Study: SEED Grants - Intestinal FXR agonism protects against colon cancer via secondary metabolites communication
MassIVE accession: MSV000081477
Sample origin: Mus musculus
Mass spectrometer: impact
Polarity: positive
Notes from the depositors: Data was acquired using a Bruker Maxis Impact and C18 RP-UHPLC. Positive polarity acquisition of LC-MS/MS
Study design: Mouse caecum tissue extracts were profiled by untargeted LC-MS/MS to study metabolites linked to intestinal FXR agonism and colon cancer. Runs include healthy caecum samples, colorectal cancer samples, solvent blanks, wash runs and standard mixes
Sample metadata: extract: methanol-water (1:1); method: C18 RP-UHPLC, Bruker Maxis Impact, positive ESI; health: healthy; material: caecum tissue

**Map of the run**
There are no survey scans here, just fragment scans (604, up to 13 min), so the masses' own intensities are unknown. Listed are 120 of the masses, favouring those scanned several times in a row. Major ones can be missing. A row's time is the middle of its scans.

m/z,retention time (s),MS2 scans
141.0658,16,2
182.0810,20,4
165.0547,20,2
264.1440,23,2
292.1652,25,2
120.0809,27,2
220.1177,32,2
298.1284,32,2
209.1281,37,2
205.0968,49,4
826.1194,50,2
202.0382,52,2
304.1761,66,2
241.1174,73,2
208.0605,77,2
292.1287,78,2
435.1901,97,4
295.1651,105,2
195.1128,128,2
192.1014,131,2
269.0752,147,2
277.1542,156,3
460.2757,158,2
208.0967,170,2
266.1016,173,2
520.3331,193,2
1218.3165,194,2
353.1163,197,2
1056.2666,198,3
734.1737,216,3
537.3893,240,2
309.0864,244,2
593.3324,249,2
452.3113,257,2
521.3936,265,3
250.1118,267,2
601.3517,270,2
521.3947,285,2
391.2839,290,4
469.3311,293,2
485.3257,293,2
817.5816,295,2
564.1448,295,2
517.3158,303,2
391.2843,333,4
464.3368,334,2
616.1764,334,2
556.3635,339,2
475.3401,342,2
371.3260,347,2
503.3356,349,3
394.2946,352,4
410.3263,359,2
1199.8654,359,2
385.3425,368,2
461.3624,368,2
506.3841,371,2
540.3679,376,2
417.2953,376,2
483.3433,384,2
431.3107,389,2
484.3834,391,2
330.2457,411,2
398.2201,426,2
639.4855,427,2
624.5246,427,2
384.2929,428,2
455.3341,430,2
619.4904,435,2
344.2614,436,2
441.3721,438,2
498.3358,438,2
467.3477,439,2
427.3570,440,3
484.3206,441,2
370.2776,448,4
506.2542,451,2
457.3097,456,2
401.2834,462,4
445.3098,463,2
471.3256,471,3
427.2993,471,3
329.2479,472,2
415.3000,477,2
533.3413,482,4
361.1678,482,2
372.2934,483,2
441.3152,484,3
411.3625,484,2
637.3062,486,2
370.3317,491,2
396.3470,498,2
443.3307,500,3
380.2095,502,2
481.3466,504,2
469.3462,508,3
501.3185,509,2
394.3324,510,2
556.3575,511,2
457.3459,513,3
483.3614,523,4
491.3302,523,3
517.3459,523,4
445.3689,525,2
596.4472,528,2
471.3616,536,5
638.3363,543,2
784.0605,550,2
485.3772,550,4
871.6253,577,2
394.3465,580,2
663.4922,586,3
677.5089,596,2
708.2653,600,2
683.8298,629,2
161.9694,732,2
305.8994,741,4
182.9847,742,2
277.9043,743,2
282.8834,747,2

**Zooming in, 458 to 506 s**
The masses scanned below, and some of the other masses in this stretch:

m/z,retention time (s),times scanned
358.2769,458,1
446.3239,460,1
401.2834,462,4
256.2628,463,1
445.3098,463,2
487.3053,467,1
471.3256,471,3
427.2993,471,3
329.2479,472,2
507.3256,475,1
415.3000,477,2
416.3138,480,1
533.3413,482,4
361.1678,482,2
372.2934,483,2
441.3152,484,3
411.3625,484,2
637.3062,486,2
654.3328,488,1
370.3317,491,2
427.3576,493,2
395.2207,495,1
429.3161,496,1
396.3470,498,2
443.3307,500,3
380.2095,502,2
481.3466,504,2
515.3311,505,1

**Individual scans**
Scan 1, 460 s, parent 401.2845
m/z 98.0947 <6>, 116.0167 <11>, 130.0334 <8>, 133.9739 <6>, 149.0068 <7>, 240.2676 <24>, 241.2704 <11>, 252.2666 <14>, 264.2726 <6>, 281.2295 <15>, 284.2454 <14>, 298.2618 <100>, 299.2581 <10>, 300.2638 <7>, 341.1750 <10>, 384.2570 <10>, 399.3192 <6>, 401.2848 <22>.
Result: Best ion formula, uncertain: C21H41N2O3S+. This scan alone may not settle the call. Confidence 0.69.
Ranked candidates for C21H40N2O3S [M+H]+:
CCCCCCCCCCCCCCCC1NC(C(=O)NCC(=O)O)CS1 (in silico) 12%
other 88%
Peak formulas, by exact mass:
401.2848 C21H41N2O3S+ precursor
384.2570 C21H38NO3S+ (loss of NH3)
299.2581 C18H35O3+
281.2295 C18H33S+
240.2676 C16H34N+
116.0167 C4H6NOS+

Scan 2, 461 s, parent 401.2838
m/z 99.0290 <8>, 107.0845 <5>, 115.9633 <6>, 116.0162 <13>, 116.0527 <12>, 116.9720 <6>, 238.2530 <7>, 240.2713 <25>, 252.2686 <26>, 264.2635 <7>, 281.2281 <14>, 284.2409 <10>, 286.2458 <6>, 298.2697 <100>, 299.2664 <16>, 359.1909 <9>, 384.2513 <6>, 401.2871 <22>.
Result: Ion C21H41N2O3S+, likely [M+H]+ of C21H40N2O3S; structure open. Confidence 0.75. Likely class: Carboxylic acids and derivatives. This scan alone may not settle the call.
Ranked candidates for C21H40N2O3S [M+H]+:
CCCCCCCCCCCCCCCC1NC(C(=O)NCC(=O)O)CS1 (in silico) 15%
other 85%
Peak formulas, by exact mass:
401.2871 C21H41N2O3S+ precursor
284.2409 C17H34NS+
252.2686 C17H34N+
238.2530 C16H32N+
116.0527 C5H10NS+
116.0162 C4H6NOS+
107.0845 C8H11+

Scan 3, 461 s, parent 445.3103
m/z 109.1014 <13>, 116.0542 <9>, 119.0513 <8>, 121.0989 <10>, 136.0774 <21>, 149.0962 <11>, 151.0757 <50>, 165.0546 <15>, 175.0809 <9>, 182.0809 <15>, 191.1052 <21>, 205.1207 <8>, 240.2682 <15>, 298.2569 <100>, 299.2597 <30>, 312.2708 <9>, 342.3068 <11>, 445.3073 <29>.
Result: Ion C23H45N2O4S+, likely [M+H]+ of C23H44N2O4S; structure open. This scan alone may not settle the call. Confidence 0.72.
Ranked candidates for C23H44N2O4S [M+H]+:
CCCCCCCCCCCCCCCC1NC(C(=O)NC(C(=O)O)C(C)O)CS1 (in silico) 12%
other 88%
Peak formulas, by exact mass:
445.3073 C23H45N2O4S+ precursor
312.2708 C19H38NS+
298.2569 C18H36NS+
240.2682 C16H34N+
182.0809 C9H12NO3+
165.0546 C9H9O3+
151.0757 C9H11O2+
149.0962 C10H13O+
109.1014 C8H13+

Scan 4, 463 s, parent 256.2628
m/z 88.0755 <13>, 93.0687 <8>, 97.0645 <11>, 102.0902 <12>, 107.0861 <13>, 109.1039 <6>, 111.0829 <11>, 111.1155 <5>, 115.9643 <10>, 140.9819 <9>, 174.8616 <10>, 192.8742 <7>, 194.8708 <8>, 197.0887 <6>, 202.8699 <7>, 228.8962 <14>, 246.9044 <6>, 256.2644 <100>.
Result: Best ion formula, uncertain: C16H34NO+.

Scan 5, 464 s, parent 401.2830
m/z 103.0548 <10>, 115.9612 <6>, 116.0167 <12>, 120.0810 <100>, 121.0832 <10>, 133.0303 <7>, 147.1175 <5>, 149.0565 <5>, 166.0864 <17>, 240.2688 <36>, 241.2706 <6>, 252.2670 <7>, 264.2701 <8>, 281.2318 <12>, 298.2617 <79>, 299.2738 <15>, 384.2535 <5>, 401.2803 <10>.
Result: Ion C21H41N2O3S+, likely [M+H]+ of C21H40N2O3S; structure open. This scan alone may not settle the call. Confidence 0.77.
Ranked candidates for C21H40N2O3S [M+H]+:
CCCCCCCCCCCCCCCC1NC(C(=O)NCC(=O)O)CS1 (in silico) 15%
other 85%
Peak formulas, by exact mass:
401.2803 C21H41N2O3S+ precursor
240.2688 C16H34N+
166.0864 C9H12NO2+
147.1175 C11H15+
120.0810 C8H10N+
116.0167 C4H6NOS+
103.0548 C8H7+

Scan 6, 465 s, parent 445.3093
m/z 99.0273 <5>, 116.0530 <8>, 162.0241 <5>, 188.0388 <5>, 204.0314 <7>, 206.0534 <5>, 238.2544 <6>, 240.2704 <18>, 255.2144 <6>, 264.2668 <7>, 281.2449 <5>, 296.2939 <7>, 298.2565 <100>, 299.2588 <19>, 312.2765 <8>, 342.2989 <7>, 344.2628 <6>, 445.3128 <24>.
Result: Ion C23H45N2O4S+, likely [M+H]+ of C23H44N2O4S; structure open. This scan alone may not settle the call. Confidence 0.81.
Ranked candidates for C23H44N2O4S [M+H]+:
CCCCCCCCCCCCCCCC1NC(C(=O)NC(C(=O)O)C(C)O)CS1 (in silico) 14%
other 86%
Peak formulas, by exact mass:
344.2628 C19H38NO2S+
342.2989 C20H40NO3+
298.2565 C18H36NS+
296.2939 C19H38NO+
255.2144 C16H31S+
116.0530 C5H10NS+

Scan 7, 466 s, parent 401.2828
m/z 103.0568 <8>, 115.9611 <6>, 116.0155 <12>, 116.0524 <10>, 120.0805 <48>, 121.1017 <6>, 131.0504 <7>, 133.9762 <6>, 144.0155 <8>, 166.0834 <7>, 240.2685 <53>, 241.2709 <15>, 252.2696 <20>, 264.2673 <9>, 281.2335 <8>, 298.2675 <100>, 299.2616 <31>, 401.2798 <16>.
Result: Ion C21H41N2O3S+, likely [M+H]+ of C21H40N2O3S; structure open. Confidence 0.70. Likely class: Carboxylic acids and derivatives. This scan alone may not settle the call.
Ranked candidates for C21H40N2O3S [M+H]+:
CCCCCCCCCCCCCCCC1NC(C(=O)NCC(=O)O)CS1 (in silico) 13%
other 87%
Peak formulas, by exact mass:
401.2798 C21H41N2O3S+ precursor
299.2616 C21H33N+•
264.2673 C18H34N+
240.2685 C16H34N+
121.1017 C9H13+
120.0805 C8H10N+
116.0524 C5H10NS+
116.0155 C4H6NOS+
103.0568 C5H11S+

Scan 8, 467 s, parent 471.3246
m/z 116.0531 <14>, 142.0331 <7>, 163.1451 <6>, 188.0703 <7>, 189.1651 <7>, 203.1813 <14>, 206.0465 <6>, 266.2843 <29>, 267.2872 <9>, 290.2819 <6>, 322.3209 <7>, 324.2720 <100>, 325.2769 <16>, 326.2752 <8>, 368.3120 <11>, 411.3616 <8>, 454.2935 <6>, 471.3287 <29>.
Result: Best ion formula, uncertain: C25H47N2O4S+. Confidence 0.52.
Peak formulas, by exact mass:
471.3287 C25H47N2O4S+ precursor
324.2720 C20H38NS+
266.2843 C18H36N+
188.0703 C11H10NO2+
116.0531 C5H10NS+

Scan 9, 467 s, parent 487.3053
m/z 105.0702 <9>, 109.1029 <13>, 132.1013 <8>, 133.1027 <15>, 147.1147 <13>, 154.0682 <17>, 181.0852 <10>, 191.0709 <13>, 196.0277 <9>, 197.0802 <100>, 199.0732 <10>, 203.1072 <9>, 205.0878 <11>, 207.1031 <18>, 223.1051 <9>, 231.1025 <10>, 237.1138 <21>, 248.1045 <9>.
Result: Best ion formula, uncertain: C29H43O6+.

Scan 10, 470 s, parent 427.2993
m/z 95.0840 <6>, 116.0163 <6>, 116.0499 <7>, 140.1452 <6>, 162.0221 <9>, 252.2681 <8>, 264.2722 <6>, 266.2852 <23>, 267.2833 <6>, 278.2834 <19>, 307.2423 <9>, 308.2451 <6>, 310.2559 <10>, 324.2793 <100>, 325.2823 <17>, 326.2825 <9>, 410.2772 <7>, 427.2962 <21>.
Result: Best ion formula, uncertain: C23H43N2O3S+. This scan alone may not settle the call.

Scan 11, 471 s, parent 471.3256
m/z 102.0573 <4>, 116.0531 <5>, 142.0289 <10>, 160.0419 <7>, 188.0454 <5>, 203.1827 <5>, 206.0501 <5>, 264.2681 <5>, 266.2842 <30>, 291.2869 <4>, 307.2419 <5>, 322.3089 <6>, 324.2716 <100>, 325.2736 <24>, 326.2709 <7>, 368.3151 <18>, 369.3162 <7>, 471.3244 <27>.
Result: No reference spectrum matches. Formula candidates: C25H47N2O4S+ 0.11.

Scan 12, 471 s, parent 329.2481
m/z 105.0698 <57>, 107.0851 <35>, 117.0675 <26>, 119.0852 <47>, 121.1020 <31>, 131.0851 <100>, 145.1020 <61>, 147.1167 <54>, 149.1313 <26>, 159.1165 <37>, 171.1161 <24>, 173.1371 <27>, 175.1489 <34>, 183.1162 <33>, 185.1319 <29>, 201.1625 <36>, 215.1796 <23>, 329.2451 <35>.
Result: Ion formula C22H33O2+; adduct and structure open. Confidence 1.00.
Peak formulas, by exact mass:
329.2451 C22H33O2+ precursor
215.1796 C16H23+
185.1319 C14H17+
183.1162 C14H15+
175.1489 C13H19+
171.1161 C13H15+
159.1165 C12H15+
147.1167 C11H15+
145.1020 C11H13+
131.0851 C10H11+
121.1020 C9H13+
119.0852 C9H11+
107.0851 C8H11+
105.0698 C8H9+

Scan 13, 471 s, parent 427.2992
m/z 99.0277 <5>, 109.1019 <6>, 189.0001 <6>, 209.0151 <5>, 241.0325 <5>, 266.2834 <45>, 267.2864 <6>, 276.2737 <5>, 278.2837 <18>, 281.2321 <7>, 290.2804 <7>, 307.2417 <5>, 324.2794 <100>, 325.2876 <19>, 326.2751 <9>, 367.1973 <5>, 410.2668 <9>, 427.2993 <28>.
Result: Best ion formula, uncertain: C23H43N2O3S+. This scan alone may not settle the call.

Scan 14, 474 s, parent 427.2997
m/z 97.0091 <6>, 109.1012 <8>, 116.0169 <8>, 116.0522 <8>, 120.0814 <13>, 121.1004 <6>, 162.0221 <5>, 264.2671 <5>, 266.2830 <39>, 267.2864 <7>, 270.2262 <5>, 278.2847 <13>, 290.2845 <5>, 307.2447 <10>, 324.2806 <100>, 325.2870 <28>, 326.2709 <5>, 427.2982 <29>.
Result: Ion C23H43N2O3S+, likely [M+H]+ of C23H42N2O3S; structure open.

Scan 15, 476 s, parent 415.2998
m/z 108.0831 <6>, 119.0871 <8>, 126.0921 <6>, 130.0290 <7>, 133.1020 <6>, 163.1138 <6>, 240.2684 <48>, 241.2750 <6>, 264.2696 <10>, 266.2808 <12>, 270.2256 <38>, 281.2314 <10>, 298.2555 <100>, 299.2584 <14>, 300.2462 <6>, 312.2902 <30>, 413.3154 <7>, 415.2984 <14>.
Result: Ion C22H43N2O3S+, likely [M+H]+ of C22H42N2O3S; structure open. This scan alone may not settle the call. Confidence 0.78.
Ranked candidates for C22H42N2O3S [M+H]+:
CCCCCCCCCCCCCCCC1NC(C(=O)NC(C)C(=O)O)CS1 (in silico) 12%
other 88%
Peak formulas, by exact mass:
415.2984 C22H43N2O3S+ precursor
312.2902 C19H38NO2+
298.2555 C18H36NS+
270.2256 C16H32NS+
264.2696 C18H34N+
240.2684 C16H34N+
133.1020 C10H13+
126.0921 C7H12NO+

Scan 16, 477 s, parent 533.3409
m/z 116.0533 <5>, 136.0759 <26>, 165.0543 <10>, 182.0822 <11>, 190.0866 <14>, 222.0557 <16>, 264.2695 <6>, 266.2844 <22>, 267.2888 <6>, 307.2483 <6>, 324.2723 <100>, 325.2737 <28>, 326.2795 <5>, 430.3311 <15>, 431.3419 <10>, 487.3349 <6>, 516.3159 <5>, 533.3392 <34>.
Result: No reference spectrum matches. Formula candidates: C30H49N2O4S+ 0.53. Under C30H49N2O4S+: fragment formulas: 516.3159 C30H46NO4S+, 487.3349 C29H47N2O2S+, 431.3419 C30H43N2+, 430.3311 C27H44NO3+, 324.2723 C20H38NS+, 266.2844 C18H36N+, 264.2695 C18H34N+, 222.0557 C14H8NO2+, 190.0866 C11H12NO2+, 165.0543 C9H9O3+, 136.0759 C8H10NO+, 116.0533 C5H10NS+.

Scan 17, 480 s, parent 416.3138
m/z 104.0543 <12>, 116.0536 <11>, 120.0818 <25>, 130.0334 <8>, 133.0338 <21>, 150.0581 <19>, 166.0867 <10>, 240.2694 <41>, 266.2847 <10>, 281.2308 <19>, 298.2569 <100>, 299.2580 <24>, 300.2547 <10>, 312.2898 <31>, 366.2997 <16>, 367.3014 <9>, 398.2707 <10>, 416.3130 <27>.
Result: Best ion formula, uncertain: C24H43NNaO3+. Another ion of the same compound would help confirm this.

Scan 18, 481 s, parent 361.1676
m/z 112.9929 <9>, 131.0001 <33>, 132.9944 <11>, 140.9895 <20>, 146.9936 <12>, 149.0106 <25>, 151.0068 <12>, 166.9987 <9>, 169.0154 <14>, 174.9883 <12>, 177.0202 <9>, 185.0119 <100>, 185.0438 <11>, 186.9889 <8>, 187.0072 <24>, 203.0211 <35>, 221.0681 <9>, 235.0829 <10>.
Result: Reads as metal adduct ion. This scan alone may not settle the call. Confidence 0.79.

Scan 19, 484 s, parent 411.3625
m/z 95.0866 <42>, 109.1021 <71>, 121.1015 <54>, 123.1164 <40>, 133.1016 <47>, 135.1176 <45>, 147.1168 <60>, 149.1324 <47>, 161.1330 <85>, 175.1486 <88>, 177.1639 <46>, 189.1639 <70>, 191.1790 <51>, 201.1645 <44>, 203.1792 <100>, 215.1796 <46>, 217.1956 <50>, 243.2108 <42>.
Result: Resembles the [M+H]+ spectrum of Soyaspongenol C (CC1(C)C=CC2(C)CCC3(C)C(=CCC4C5(C)CCC(O)C(C)(CO)C5CCC43C)C2C1, m/z 441.3727); the precursor differs by -CH2O. Ion C29H47O+, neutral C29H46O. The scaffold is a hypothesis.
Peak formulas, by exact mass:
217.1956 C16H25+
215.1796 C16H23+
203.1792 C15H23+
201.1645 C15H21+
191.1790 C14H23+
189.1639 C14H21+
177.1639 C13H21+
175.1486 C13H19+
161.1330 C12H17+
149.1324 C11H17+
147.1168 C11H15+
135.1176 C10H15+
133.1016 C10H13+
123.1164 C9H15+
121.1015 C9H13+
109.1021 C8H13+

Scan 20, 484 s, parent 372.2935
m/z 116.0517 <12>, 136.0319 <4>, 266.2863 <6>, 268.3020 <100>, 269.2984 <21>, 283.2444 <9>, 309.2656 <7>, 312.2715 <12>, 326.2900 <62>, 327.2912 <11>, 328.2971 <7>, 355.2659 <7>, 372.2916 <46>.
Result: Best ion formula, uncertain: C21H42NO2S+. This scan alone may not settle the call.

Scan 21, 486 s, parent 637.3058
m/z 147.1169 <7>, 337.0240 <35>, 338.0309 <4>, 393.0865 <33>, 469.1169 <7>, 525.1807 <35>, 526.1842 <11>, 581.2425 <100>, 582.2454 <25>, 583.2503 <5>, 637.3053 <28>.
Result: Best ion formula, uncertain: C33H51O8P2+. Confidence 0.58.
Ranked candidates for C33H50O8P2 [M+H]+:
CC(C)(C)c1ccc(OP2(=O)OCC3(CO2)COP(=O)(Oc2ccc(C(C)(C)C)cc2C(C)(C)C)OC3)c(C(C)(C)C)c1 47%
other 53%
Peak formulas, by exact mass:
637.3053 C33H51O8P2+ precursor
581.2425 C29H43O8P2+ (loss of C4H8)
525.1807 C25H35O8P2+
469.1169 C21H27O8P2+
393.0865 C15H23O8P2+
337.0240 C11H15O8P2+
147.1169 C11H15+

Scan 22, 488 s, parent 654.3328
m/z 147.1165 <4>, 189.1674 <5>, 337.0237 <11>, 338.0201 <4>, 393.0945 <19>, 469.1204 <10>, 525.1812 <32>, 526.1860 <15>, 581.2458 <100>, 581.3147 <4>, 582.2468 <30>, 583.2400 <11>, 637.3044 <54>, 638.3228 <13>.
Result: Best ion formula, uncertain: C33H54NO8P2+. This spectrum alone may not be enough to confirm it.

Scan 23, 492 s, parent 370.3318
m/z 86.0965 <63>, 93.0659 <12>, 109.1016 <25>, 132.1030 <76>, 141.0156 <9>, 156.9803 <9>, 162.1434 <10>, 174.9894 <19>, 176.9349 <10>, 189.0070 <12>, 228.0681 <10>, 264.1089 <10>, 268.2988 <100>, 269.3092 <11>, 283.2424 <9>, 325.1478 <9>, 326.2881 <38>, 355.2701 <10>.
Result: Ion formula C22H44NO3+; adduct and structure open. Confidence 0.94.
Peak formulas, by exact mass:
268.2988 C18H38N+
109.1016 C8H13+
86.0965 C5H12N+

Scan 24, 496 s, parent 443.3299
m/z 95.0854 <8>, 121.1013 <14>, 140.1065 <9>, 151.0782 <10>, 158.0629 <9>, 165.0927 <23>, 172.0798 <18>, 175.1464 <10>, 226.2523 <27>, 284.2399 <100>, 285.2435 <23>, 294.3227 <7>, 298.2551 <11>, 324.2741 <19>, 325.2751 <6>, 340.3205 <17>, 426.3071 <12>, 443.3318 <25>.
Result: Best ion formula, uncertain: C24H47N2O3S+. This scan alone may not settle the call. Confidence 0.71.
Ranked candidates for C24H46N2O3S [M+H]+:
CCCCCCCCCCCCCCCC1NC(C(=O)NC(C(=O)O)C(C)C)CS1 (in silico) 11%
CCCCCCCCC=CCCCCCCNC(CS)C(=O)NC(C(=O)O)C(C)C (in silico) 4%
other 85%
Peak formulas, by exact mass:
443.3318 C24H47N2O3S+ precursor
340.3205 C21H42NO2+
298.2551 C18H36NS+
284.2399 C17H34NS+
226.2523 C15H32N+
172.0798 C8H14NOS+
158.0629 C7H12NOS+
151.0782 C6H15O2S+
140.1065 C8H14NO+
121.1013 C9H13+
95.0854 C7H11+

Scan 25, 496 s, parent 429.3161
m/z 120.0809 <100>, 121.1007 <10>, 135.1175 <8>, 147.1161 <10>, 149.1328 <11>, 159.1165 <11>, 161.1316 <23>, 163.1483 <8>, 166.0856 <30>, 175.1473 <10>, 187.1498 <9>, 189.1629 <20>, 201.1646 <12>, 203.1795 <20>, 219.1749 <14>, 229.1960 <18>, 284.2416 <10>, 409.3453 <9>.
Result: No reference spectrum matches. No confident formula. Fragments with one fitting formula: 163.1483 C12H19+, 161.1316 C12H17+, 159.1165 C12H15+, 149.1328 C11H17+, 147.1161 C11H15+, 121.1007 C9H13+, 120.0809 C8H10N+. Possible markers: 120.0809 (phenylalanine immonium).

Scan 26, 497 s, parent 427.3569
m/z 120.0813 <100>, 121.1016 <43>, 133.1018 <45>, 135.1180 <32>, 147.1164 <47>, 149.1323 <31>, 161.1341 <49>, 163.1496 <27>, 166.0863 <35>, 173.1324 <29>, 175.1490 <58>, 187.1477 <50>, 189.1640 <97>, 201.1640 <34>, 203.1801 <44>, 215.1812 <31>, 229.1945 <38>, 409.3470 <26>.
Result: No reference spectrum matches. No confident formula. Precursor loses H2O to 409.3470. Fragments with one fitting formula: 173.1324 C13H17+, 149.1323 C11H17+, 147.1164 C11H15+, 121.1016 C9H13+, 120.0813 C8H10N+. Possible markers: 120.0813 (phenylalanine immonium).

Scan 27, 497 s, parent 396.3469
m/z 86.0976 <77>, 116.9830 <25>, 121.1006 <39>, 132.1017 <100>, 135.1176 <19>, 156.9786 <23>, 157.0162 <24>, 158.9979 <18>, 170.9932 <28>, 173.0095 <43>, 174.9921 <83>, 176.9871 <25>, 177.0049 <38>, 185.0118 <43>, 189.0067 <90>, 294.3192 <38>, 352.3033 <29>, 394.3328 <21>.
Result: Ion formula C24H46NO3+; adduct and structure open. Much of the strong signal is not assigned to this ion.

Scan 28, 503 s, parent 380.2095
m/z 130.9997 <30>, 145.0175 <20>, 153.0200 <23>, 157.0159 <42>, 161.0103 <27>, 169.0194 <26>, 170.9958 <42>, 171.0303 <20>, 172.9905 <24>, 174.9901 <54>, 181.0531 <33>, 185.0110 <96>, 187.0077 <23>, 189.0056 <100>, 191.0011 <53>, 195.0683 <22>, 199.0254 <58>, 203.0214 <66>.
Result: Reads as metal adduct ion. Confidence 0.60.

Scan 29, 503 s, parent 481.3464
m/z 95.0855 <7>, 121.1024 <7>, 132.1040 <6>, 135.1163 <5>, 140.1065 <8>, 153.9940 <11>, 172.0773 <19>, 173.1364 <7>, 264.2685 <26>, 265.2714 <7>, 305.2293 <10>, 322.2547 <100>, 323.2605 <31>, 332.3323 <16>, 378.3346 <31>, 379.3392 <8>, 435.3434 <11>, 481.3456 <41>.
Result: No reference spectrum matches. Formula candidates: C27H49N2O3S+ 0.30. Fragments with one fitting formula: 135.1163 C10H15+, 95.0855 C7H11+.

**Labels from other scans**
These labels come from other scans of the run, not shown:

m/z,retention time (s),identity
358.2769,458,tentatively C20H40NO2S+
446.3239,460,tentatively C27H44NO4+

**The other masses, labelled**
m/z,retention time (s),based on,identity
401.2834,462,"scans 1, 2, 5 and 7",probably C21H40N2O3S [M+H]+
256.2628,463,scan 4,tentatively C16H34NO+
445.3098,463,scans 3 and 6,probably C23H44N2O4S [M+H]+
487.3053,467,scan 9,tentatively C29H43O6+
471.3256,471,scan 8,tentatively C25H47N2O4S+
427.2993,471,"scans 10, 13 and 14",probably C23H42N2O3S [M+H]+
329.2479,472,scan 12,C22H33O2+
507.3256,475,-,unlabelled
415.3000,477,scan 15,probably C22H42N2O3S [M+H]+
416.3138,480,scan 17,tentatively C24H43NNaO3+
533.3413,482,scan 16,unlabelled
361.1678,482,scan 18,probably a metal adduct ion
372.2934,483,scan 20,tentatively C21H42NO2S+
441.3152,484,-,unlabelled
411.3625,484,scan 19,probably C29H46O [M+H]+
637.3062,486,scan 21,tentatively C33H51O8P2+
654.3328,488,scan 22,tentatively C33H54NO8P2+
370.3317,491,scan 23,C22H44NO3+
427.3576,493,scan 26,unlabelled
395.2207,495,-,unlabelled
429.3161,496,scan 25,unlabelled
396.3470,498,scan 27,probably C24H46NO3+ (the spectrum may be mixed)
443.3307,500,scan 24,tentatively C24H47N2O3S+
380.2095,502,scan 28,probably a metal adduct ion
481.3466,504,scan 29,unlabelled
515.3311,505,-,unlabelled